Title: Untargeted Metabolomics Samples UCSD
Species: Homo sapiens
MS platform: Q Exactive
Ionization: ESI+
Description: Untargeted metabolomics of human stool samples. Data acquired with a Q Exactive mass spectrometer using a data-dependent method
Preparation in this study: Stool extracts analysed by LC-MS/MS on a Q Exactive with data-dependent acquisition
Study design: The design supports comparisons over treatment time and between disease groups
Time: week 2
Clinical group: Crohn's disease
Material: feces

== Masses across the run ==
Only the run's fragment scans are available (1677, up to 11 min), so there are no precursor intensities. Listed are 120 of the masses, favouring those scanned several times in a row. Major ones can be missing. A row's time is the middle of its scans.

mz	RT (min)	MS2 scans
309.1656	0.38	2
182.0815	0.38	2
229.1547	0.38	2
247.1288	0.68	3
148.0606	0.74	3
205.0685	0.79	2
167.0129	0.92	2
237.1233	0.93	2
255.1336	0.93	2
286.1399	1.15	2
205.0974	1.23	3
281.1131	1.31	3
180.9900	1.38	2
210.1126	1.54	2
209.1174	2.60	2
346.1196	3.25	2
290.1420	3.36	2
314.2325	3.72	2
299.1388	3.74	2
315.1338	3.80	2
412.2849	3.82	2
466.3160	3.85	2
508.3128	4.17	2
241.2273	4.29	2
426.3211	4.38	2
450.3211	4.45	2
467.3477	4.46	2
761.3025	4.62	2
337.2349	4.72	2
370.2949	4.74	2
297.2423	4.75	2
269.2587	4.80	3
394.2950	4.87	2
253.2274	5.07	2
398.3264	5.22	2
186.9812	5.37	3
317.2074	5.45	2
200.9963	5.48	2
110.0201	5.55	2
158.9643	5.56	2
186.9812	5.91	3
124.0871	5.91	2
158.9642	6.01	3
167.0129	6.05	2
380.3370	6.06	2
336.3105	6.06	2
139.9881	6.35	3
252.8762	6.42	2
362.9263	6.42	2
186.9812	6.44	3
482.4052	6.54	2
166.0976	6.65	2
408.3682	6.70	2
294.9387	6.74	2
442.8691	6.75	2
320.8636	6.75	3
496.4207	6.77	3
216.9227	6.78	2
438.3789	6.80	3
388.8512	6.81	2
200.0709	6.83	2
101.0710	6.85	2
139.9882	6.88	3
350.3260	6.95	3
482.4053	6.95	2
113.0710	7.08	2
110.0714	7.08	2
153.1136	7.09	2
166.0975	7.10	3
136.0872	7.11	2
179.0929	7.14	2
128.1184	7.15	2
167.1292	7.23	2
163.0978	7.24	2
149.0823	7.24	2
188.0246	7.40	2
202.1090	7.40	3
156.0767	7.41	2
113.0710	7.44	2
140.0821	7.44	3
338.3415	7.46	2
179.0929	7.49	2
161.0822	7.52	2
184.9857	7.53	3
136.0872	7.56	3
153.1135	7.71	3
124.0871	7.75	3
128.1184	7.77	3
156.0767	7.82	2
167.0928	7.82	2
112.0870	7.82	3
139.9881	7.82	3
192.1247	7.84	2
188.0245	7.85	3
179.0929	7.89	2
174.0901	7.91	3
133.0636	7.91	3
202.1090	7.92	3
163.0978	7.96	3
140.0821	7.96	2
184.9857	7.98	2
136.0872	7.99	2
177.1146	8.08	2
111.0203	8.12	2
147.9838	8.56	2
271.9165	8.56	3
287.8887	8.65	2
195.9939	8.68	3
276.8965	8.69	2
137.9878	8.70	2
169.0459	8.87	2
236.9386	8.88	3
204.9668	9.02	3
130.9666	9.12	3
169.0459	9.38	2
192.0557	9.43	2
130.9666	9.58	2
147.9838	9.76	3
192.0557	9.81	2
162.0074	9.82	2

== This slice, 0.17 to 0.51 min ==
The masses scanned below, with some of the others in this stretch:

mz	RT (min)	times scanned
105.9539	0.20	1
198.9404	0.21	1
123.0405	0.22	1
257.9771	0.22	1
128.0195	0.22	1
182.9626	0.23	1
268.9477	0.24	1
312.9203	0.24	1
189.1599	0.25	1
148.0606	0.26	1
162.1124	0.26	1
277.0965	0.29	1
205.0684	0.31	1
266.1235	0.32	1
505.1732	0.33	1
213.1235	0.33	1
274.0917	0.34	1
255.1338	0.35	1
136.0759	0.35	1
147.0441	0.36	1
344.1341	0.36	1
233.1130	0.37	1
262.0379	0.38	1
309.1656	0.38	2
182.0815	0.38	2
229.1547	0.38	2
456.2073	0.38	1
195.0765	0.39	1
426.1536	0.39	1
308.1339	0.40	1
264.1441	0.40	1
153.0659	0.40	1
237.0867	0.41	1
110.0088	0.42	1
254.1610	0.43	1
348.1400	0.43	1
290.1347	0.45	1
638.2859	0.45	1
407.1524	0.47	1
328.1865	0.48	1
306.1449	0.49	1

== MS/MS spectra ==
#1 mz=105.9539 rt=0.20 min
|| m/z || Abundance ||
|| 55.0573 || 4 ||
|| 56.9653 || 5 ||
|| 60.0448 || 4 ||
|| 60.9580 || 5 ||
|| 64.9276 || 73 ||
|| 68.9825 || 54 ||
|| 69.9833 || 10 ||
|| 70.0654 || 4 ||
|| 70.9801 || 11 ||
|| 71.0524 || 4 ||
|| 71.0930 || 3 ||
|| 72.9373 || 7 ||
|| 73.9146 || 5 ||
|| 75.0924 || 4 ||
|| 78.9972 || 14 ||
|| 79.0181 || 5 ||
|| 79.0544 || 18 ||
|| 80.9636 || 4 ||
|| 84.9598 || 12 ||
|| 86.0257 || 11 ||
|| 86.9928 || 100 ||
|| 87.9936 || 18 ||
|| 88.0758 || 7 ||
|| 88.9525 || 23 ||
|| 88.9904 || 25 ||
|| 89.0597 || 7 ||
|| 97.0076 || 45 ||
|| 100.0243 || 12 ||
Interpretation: No formula scored well. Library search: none.

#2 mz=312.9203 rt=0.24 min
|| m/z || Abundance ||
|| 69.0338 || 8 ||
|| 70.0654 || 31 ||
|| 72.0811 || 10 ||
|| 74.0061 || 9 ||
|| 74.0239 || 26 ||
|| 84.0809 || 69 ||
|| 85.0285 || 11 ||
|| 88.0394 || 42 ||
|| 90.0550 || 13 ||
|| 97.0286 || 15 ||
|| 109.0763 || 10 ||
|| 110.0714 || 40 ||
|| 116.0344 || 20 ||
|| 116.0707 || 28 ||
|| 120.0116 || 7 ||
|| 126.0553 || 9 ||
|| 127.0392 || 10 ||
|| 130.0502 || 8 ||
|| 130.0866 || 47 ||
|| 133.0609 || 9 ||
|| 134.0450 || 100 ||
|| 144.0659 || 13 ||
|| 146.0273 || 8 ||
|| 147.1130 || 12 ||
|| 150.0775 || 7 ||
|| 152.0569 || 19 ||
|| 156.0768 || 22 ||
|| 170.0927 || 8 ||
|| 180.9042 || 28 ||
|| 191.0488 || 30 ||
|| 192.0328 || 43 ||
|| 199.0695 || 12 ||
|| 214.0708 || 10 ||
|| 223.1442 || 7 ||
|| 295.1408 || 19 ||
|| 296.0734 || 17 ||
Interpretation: By mass alone: 110.0714 C5H8N3+, 109.0763 C6H9N2+, 97.0286 C5H5O2+, 90.0550 C3H8NO2+, 88.0394 C3H6NO2+, 85.0285 C4H5O2+, 84.0809 C5H10N+, 74.0239 C2H4NO2+, 72.0811 C4H10N+, 70.0654 C4H8N+, 69.0338 C4H5O+. Possible markers: 110.0714 (histidine immonium), 84.0809 (lysine or pipecolate immonium), 70.0654 (proline immonium). No formula scored well. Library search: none.

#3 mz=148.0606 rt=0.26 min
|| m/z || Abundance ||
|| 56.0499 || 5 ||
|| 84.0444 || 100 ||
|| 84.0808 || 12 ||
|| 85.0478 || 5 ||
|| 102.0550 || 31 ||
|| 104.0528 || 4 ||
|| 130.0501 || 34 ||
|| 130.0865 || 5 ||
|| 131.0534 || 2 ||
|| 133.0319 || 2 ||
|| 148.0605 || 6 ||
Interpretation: Putatively glutamic acid (C5H9NO4, [M+H]+): NC(CCC(=O)O)C(=O)O. Belongs to Organic acids and derivatives / Carboxylic acids and derivatives.
Peak assignments:
  56.0499 C3H6N+
  84.0444 C4H6NO+
  102.0550 C4H8NO2+
  130.0501 C5H8NO3+
  148.0605 C5H10NO4+ (precursor)

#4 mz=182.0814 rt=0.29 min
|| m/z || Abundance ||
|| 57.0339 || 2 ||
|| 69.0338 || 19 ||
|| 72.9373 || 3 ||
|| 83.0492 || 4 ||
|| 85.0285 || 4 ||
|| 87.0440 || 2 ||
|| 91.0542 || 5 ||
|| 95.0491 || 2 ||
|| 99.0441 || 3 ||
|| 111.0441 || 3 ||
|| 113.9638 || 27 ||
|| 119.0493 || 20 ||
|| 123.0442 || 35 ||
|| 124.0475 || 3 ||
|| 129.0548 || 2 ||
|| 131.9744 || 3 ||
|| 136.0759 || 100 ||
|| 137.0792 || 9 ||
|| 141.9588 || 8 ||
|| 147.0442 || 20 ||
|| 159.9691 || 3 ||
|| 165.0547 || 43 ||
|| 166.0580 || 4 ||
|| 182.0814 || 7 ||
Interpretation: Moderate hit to Tyrosine, OC(=O)C(N)Cc1ccc(O)cc1; C9H11NO3 as [M+H]+. The formula is firmer than the structure. Compound class: Carboxylic acids and derivatives.
Peak assignments:
  91.0542 C7H7+
  95.0491 C6H7O+
  119.0493 C8H7O+
  123.0442 C7H7O2+
  136.0759 C8H10NO+
  147.0442 C9H7O2+
  165.0547 C9H9O3+
  182.0814 C9H12NO3+ (precursor)

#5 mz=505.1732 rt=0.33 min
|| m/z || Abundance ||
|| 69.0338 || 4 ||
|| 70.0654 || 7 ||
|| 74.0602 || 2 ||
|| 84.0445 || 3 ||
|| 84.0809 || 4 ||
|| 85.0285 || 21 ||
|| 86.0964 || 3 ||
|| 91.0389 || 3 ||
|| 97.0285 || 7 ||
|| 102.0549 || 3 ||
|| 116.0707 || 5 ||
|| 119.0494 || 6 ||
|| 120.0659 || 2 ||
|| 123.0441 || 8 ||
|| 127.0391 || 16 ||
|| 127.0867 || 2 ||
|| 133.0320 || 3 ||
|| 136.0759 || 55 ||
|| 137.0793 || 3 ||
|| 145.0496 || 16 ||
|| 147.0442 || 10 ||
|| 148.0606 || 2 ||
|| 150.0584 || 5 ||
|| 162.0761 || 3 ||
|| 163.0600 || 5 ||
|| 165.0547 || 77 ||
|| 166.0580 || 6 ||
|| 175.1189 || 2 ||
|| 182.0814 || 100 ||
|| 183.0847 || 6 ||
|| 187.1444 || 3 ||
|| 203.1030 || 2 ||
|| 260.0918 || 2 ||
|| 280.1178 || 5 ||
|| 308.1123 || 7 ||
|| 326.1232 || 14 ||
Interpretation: By mass alone: 145.0496 C6H9O4+, 136.0759 C8H10NO+, 127.0391 C6H7O3+, 123.0441 C7H7O2+, 116.0707 C5H10NO2+, 97.0285 C5H5O2+, 85.0285 C4H5O2+, 70.0654 C4H8N+. Possible markers: 136.0759 (tyrosine immonium). No formula scored well. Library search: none.

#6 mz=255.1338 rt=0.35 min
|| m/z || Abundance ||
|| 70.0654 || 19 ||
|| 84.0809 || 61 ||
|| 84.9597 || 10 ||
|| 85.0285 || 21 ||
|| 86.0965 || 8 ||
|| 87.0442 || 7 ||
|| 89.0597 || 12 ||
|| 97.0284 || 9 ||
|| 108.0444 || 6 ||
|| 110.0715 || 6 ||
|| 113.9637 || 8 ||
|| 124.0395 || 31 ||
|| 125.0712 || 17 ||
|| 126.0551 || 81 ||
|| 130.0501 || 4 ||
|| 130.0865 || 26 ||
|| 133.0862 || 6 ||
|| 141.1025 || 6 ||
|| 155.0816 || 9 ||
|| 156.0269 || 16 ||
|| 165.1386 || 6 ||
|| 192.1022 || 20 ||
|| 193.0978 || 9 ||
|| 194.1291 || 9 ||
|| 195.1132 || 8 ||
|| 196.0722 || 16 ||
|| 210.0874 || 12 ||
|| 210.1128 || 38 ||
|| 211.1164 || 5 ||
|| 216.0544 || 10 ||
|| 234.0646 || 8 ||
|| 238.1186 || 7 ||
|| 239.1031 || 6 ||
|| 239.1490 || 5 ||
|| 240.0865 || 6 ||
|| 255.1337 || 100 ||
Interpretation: Ion formula probably C12H19N2O4+. Estimated probability 0.68.
Peak assignments:
  70.0654 C4H8N+
  84.0809 C5H10N+
  85.0285 C4H5O2+
  86.0965 C5H12N+
  87.0442 C4H7O2+
  89.0597 C4H9O2+
  97.0284 C5H5O2+
  108.0444 C6H6NO+
  124.0395 C6H6NO2+
  125.0712 C6H9N2O+
  126.0551 C6H8NO2+
  130.0501 C5H8NO3+
  130.0865 C6H12NO2+
  133.0862 C6H13O3+
  141.1025 C7H13N2O+
  155.0816 C7H11N2O2+
  165.1386 C10H17N2+
  192.1022 C11H14NO2+
  193.0978 C10H13N2O2+
  195.1132 C10H15N2O2+
  196.0722 C10H12O4+•
  210.1128 C11H16NO3+
  239.1031 C11H15N2O4+
  255.1337 C12H19N2O4+ (precursor)
Structure candidates for C12H18N2O4 [M+H]+, most likely first:
  Pyridosine, Cc1cc(=O)c(O)cn1CCCCC(N)C(=O)O, p=0.14
  other, p=0.86

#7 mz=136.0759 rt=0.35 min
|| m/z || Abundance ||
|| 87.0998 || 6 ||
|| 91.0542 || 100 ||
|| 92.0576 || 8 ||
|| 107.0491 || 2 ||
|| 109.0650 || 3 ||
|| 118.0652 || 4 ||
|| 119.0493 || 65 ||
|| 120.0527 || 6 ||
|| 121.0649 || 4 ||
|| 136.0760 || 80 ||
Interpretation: The ion is C8H10NO+. Possibly formed in the source. Estimated probability 1.00.
Peak assignments:
  91.0542 C7H7+
  119.0493 C8H7O+
  136.0760 C8H10NO+ (precursor)

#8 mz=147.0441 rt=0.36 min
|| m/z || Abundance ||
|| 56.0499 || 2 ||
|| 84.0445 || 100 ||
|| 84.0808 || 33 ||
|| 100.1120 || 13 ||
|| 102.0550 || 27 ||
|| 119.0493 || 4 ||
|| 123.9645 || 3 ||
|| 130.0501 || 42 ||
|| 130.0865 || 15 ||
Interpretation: By mass alone: 84.0808 C5H10N+, 84.0445 C4H6NO+. Possible markers: 84.0808 (lysine or pipecolate immonium), 84.0445 (glutamate or glutamine fragment). No formula scored well. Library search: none.

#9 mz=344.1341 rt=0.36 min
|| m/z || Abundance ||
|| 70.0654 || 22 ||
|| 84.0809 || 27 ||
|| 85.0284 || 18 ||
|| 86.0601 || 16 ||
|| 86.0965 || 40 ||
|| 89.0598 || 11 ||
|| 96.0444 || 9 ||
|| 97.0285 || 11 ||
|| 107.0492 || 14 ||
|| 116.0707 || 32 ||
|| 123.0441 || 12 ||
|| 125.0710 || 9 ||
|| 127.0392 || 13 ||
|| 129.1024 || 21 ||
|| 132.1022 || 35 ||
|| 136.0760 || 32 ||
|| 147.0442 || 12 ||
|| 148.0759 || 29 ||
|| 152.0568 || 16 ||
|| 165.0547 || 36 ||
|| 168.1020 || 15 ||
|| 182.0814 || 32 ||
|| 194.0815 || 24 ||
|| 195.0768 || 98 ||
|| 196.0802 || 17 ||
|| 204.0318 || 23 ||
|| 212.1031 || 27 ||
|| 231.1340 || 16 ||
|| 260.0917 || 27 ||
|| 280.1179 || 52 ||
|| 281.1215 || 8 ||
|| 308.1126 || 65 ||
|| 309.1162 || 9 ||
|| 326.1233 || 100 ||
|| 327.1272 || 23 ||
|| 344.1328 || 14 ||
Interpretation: Likely N-Fructosyl tyrosine, O=C(O)C(Cc1ccc(O)cc1)NCC1(O)OC(CO)C(O)C1O or a close isomer (C15H21NO8, [M+H]+). Estimated probability 0.83. Class: Carboxylic acids and derivatives.
Peak assignments:
  70.0654 C4H8N+
  84.0809 C5H10N+
  85.0284 C4H5O2+
  86.0601 C4H8NO+
  86.0965 C5H12N+
  89.0598 C4H9O2+
  96.0444 C5H6NO+
  97.0285 C5H5O2+
  107.0492 C7H7O+
  116.0707 C5H10NO2+
  123.0441 C7H7O2+
  127.0392 C6H7O3+
  132.1022 C6H14NO2+
  136.0760 C8H10NO+
  147.0442 C9H7O2+
  148.0759 C9H10NO+
  165.0547 C9H9O3+
  168.1020 C9H14NO2+
  182.0814 C9H12NO3+
  194.0815 C10H12NO3+
  260.0917 C14H14NO4+
  280.1179 C14H18NO5+
  308.1126 C15H18NO6+
  326.1233 C15H20NO7+
  344.1328 C15H22NO8+ (precursor)
Structure candidates for C15H21NO8 [M+H]+, most likely first:
  N-Fructosyl tyrosine, O=C(O)C(Cc1ccc(O)cc1)NCC1(O)OC(CO)C(O)C1O, p=0.32
  N-(1-deoxy-fructopyranos-1-yl)-tyrosine betaine, O=C(O)C(Cc1ccc(O)cc1)NCC1(O)OCC(O)C(O)C1O, p=0.25
  O=C(O)C(Cc1ccc(O)cc1)NCC(=O)C(O)C(O)C(O)CO, p=0.06
  other, p=0.37

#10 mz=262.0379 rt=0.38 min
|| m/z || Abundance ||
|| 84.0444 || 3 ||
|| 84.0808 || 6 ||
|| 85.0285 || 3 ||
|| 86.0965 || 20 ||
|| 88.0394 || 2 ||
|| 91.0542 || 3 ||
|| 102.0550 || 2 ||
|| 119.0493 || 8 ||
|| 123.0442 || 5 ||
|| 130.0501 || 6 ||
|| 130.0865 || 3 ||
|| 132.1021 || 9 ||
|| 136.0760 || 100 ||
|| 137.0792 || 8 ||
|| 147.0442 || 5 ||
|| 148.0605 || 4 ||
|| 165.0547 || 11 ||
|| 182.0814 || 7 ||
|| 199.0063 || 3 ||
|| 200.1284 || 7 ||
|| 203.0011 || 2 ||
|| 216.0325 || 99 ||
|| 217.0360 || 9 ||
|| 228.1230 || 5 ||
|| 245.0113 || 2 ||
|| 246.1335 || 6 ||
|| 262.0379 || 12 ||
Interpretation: [M+H]+ of C9H11NO6S, probably tyrosine O-sulfate, NC(Cc1ccc(OS(=O)(=O)O)cc1)C(=O)O. Estimated probability 0.73. Class: Carboxylic acids and derivatives.
Peak assignments:
  84.0808 C5H10N+
  119.0493 C8H7O+
  123.0442 C7H7O2+
  130.0501 C5H8NO3+
  136.0760 C8H10NO+ tyrosine immonium
  165.0547 C9H9O3+
  182.0814 C9H12NO3+ (*Oc1ccc(CC(N)C(=O)O)cc1)
  216.0325 C8H10NO4S+
  262.0379 C9H12NO6S+ (precursor)
Structure candidates for C9H11NO6S [M+H]+, most likely first:
  tyrosine O-sulfate, NC(Cc1ccc(OS(=O)(=O)O)cc1)C(=O)O, p=0.73
  N-sulfotyrosine, O=C(O)C(Cc1ccc(O)cc1)NS(=O)(=O)O, p=0.05
  other, p=0.22

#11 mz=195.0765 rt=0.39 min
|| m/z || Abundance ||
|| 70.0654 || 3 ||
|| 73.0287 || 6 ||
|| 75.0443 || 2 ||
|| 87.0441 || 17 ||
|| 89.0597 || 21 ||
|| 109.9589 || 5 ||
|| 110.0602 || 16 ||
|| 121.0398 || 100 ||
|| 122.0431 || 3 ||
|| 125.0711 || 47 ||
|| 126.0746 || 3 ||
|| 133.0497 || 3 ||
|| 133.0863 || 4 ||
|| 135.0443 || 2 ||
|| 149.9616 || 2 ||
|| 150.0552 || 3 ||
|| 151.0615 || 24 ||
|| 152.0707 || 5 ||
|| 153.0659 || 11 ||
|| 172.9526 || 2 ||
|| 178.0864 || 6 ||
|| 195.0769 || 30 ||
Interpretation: C9H11N2O3+; most likely C9H10N2O3 as [M+H]+. No structure assigned. Estimated probability 0.82.
Peak assignments:
  73.0287 C3H5O2+
  87.0441 C4H7O2+
  110.0602 C6H8NO+
  121.0398 C6H5N2O+
  125.0711 C6H9N2O+
  152.0707 C8H10NO2+
  153.0659 C7H9N2O2+
  195.0769 C9H11N2O3+ (precursor)

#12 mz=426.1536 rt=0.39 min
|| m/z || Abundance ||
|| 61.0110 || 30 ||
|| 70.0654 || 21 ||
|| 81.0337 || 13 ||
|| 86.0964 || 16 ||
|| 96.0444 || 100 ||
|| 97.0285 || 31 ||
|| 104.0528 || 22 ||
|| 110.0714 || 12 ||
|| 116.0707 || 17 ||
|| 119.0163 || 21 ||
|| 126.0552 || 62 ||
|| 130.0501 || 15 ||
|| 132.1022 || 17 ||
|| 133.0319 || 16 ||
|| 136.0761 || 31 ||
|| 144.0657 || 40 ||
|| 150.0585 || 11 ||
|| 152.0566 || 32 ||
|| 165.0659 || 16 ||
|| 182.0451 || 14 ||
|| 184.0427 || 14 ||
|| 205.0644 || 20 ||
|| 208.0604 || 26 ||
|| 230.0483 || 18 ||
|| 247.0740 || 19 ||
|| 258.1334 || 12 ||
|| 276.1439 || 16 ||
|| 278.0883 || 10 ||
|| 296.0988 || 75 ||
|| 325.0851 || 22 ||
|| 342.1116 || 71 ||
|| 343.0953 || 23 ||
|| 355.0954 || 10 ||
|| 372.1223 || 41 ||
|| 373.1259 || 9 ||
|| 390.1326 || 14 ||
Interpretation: C15H28N3O9S+; most likely C15H27N3O9S as [M+H]+. No structure assigned. This scan alone may not settle the call. Estimated probability 0.89.
Peak assignments:
  61.0110 C2H5S+
  70.0654 C4H8N+
  81.0337 C5H5O+
  86.0964 C5H12N+
  96.0444 C5H6NO+
  97.0285 C5H5O2+
  104.0528 C4H10NS+
  110.0714 C5H8N3+
  116.0707 C5H10NO2+
  119.0163 C4H7O2S+
  126.0552 C6H8NO2+
  130.0501 C5H8NO3+
  132.1022 C6H14NO2+
  133.0319 C5H9O2S+
  136.0761 C8H10NO+
  144.0657 C6H10NO3+
  150.0585 C5H12NO2S+
  165.0659 C8H9N2O2+
  182.0451 C8H8NO4+
  184.0427 C8H10NO2S+
  208.0604 C10H10NO4+
  230.0483 C9H12NO4S+
  247.0740 C9H15N2O4S+
  258.1334 C12H20NO5+
  276.1439 C12H22NO6+
  278.0883 C10H16NO8+
  296.0988 C10H18NO9+
  325.0851 C14H17N2O5S+
  342.1116 C14H20N3O5S+
  343.0953 C14H19N2O6S+
  355.0954 C15H19N2O6S+
  372.1223 C15H22N3O6S+
  390.1326 C15H24N3O7S+

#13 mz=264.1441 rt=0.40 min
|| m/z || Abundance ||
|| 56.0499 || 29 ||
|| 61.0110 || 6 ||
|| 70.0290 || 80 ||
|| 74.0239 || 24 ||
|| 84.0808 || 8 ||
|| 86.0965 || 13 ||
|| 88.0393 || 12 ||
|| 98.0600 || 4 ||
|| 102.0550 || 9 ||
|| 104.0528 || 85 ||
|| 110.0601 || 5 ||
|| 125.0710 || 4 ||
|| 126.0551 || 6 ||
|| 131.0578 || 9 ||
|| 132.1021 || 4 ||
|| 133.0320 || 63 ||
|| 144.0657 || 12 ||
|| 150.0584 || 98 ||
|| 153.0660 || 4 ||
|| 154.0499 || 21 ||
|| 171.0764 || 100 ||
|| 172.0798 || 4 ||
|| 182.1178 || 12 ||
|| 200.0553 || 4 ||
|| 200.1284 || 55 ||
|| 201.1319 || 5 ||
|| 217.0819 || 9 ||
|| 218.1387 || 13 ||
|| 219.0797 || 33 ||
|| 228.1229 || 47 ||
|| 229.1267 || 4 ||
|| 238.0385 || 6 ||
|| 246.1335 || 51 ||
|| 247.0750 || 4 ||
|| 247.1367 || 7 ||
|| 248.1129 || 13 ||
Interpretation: The ion is C11H22NO6+. This scan alone may not settle the call. Much of the strong signal is not assigned to this ion.

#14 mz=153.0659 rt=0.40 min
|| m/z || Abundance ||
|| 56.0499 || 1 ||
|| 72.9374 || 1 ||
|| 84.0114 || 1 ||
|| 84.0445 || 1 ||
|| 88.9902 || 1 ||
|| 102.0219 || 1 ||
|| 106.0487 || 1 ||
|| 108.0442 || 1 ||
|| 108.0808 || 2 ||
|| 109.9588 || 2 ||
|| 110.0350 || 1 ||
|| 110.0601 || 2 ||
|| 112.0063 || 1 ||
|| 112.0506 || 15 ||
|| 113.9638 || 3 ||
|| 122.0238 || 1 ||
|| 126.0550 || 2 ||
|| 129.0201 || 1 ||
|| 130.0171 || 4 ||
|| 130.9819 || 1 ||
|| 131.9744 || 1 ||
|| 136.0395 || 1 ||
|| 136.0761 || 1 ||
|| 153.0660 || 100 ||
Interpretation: The ion is C7H9N2O2+.

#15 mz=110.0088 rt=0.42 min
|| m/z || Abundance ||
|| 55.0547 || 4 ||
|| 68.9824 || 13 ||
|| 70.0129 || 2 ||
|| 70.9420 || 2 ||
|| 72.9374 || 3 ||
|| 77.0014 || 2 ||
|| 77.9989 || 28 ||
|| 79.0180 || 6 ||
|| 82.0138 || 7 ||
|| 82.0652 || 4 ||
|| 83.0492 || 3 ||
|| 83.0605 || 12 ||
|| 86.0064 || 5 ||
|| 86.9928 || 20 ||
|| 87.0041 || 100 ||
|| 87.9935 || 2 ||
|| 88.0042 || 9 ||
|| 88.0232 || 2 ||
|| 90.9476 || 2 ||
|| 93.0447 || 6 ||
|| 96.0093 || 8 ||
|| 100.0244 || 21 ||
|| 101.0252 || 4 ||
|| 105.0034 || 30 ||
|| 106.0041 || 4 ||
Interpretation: Probably not a sample metabolite as such: magnesium adduct ion, MgC3H4NO2+. Estimated probability 0.94.

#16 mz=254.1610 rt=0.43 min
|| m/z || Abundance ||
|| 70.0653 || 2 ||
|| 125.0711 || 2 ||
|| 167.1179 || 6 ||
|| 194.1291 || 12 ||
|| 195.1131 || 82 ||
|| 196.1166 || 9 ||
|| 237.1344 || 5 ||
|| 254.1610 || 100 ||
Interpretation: Tentatively Verpacamide A, NC(N)=NCCCC1NC(=O)C2CCCN2C1=O or a related isomer (C11H19N5O2, [M+H]+). Estimated probability 0.60. Class: Carboxylic acids and derivatives.
Peak assignments:
  167.1179 C9H15N2O+
  194.1291 C10H16N3O+
  195.1131 C10H15N2O2+
  237.1344 C11H17N4O2+
  254.1610 C11H20N5O2+ (precursor)

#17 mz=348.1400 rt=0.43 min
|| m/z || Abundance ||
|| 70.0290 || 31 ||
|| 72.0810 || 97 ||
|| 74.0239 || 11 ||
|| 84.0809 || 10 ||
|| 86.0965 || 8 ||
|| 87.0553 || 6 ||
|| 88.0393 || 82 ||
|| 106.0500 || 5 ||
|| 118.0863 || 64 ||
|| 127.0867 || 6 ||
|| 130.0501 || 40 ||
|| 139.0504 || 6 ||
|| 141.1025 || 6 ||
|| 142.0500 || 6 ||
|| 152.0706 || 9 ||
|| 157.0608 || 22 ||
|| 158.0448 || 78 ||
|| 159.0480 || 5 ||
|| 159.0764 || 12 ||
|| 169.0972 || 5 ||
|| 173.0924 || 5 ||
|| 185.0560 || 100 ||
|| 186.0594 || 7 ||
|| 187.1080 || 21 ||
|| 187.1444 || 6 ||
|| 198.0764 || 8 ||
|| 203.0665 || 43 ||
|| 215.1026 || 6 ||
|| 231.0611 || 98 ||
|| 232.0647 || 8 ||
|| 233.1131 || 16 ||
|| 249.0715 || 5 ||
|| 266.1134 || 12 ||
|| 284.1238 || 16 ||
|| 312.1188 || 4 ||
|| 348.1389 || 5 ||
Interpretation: C13H22N3O8+; most likely C13H21N3O8 as [M+H]+. No structure assigned. Estimated probability 0.97.
Peak assignments:
  70.0290 C3H4NO+
  72.0810 C4H10N+
  74.0239 C2H4NO2+
  84.0809 C5H10N+
  86.0965 C5H12N+
  87.0553 C3H7N2O+
  88.0393 C3H6NO2+
  106.0500 C3H8NO3+
  118.0863 C5H12NO2+
  127.0867 C6H11N2O+
  130.0501 C5H8NO3+
  139.0504 C6H7N2O2+
  141.1025 C7H13N2O+
  142.0500 C6H8NO3+
  152.0706 C8H10NO2+
  157.0608 C6H9N2O3+
  158.0448 C6H8NO4+
  159.0764 C6H11N2O3+
  169.0972 C8H13N2O2+
  173.0924 C7H13N2O3+
  185.0560 C7H9N2O4+
  187.1080 C8H15N2O3+
  187.1444 C9H19N2O2+
  198.0764 C9H12NO4+
  203.0665 C7H11N2O5+
  215.1026 C9H15N2O4+
  231.0611 C8H11N2O6+
  233.1131 C9H17N2O5+
  249.0715 C8H13N2O7+
  266.1134 C12H16N3O4+
  284.1238 C12H18N3O5+
  312.1188 C13H18N3O6+
  348.1389 C13H22N3O8+ (precursor)
Structure candidates for C13H21N3O8 [M+H]+, most likely first:
  Asp-Asp-Val, CC(C)C(NC(=O)C(CC(=O)O)NC(=O)C(N)CC(=O)O)C(=O)O, p=0.47
  other, p=0.53

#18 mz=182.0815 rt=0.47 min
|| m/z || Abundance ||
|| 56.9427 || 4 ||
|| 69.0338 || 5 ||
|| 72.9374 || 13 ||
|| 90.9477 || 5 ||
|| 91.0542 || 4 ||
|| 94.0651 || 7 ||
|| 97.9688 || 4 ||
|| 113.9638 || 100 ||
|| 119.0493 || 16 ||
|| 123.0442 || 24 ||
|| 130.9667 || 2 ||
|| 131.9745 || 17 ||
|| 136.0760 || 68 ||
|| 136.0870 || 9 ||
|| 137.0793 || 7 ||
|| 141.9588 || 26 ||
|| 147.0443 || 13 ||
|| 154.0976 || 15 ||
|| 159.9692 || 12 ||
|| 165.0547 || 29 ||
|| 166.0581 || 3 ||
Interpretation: The ion is C9H12NO3+.

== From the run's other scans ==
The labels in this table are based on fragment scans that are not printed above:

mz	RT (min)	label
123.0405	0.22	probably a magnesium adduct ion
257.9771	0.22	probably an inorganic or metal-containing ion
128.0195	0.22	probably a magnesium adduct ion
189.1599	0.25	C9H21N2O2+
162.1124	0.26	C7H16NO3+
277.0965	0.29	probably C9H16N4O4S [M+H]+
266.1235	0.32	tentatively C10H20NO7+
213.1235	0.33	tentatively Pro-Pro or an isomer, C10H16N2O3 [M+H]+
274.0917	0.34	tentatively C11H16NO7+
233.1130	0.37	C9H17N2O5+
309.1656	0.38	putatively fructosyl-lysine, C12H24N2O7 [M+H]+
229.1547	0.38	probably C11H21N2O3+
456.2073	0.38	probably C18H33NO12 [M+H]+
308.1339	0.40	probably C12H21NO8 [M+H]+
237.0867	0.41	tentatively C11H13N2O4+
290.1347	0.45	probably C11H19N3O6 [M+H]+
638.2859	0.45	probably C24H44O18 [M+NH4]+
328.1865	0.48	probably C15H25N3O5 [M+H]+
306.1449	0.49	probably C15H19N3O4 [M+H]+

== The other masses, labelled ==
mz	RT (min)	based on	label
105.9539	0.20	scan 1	unknown
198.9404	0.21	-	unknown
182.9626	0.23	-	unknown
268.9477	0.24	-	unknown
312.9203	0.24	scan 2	unknown
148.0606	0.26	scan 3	putatively glutamic acid, C5H9NO4 [M+H]+
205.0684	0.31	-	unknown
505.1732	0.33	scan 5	unknown
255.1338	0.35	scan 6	tentatively C12H19N2O4+
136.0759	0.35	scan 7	C8H10NO+
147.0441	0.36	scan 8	unknown
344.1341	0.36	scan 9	likely N-Fructosyl tyrosine or an isomer, C15H21NO8 [M+H]+
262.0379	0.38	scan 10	likely tyrosine O-sulfate, C9H11NO6S [M+H]+
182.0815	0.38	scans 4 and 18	tentatively Tyrosine or an isomer, C9H11NO3 [M+H]+
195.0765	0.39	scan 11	probably C9H10N2O3 [M+H]+
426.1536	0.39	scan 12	probably C15H27N3O9S [M+H]+
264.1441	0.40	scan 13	probably C11H22NO6+ (the spectrum may be mixed)
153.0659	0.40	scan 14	probably C7H9N2O2+
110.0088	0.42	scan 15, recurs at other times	probably a magnesium adduct ion (perhaps background, or a peak's tail)
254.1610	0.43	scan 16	tentatively Verpacamide A or an isomer, C11H19N5O2 [M+H]+
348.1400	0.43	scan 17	probably C13H21N3O8 [M+H]+
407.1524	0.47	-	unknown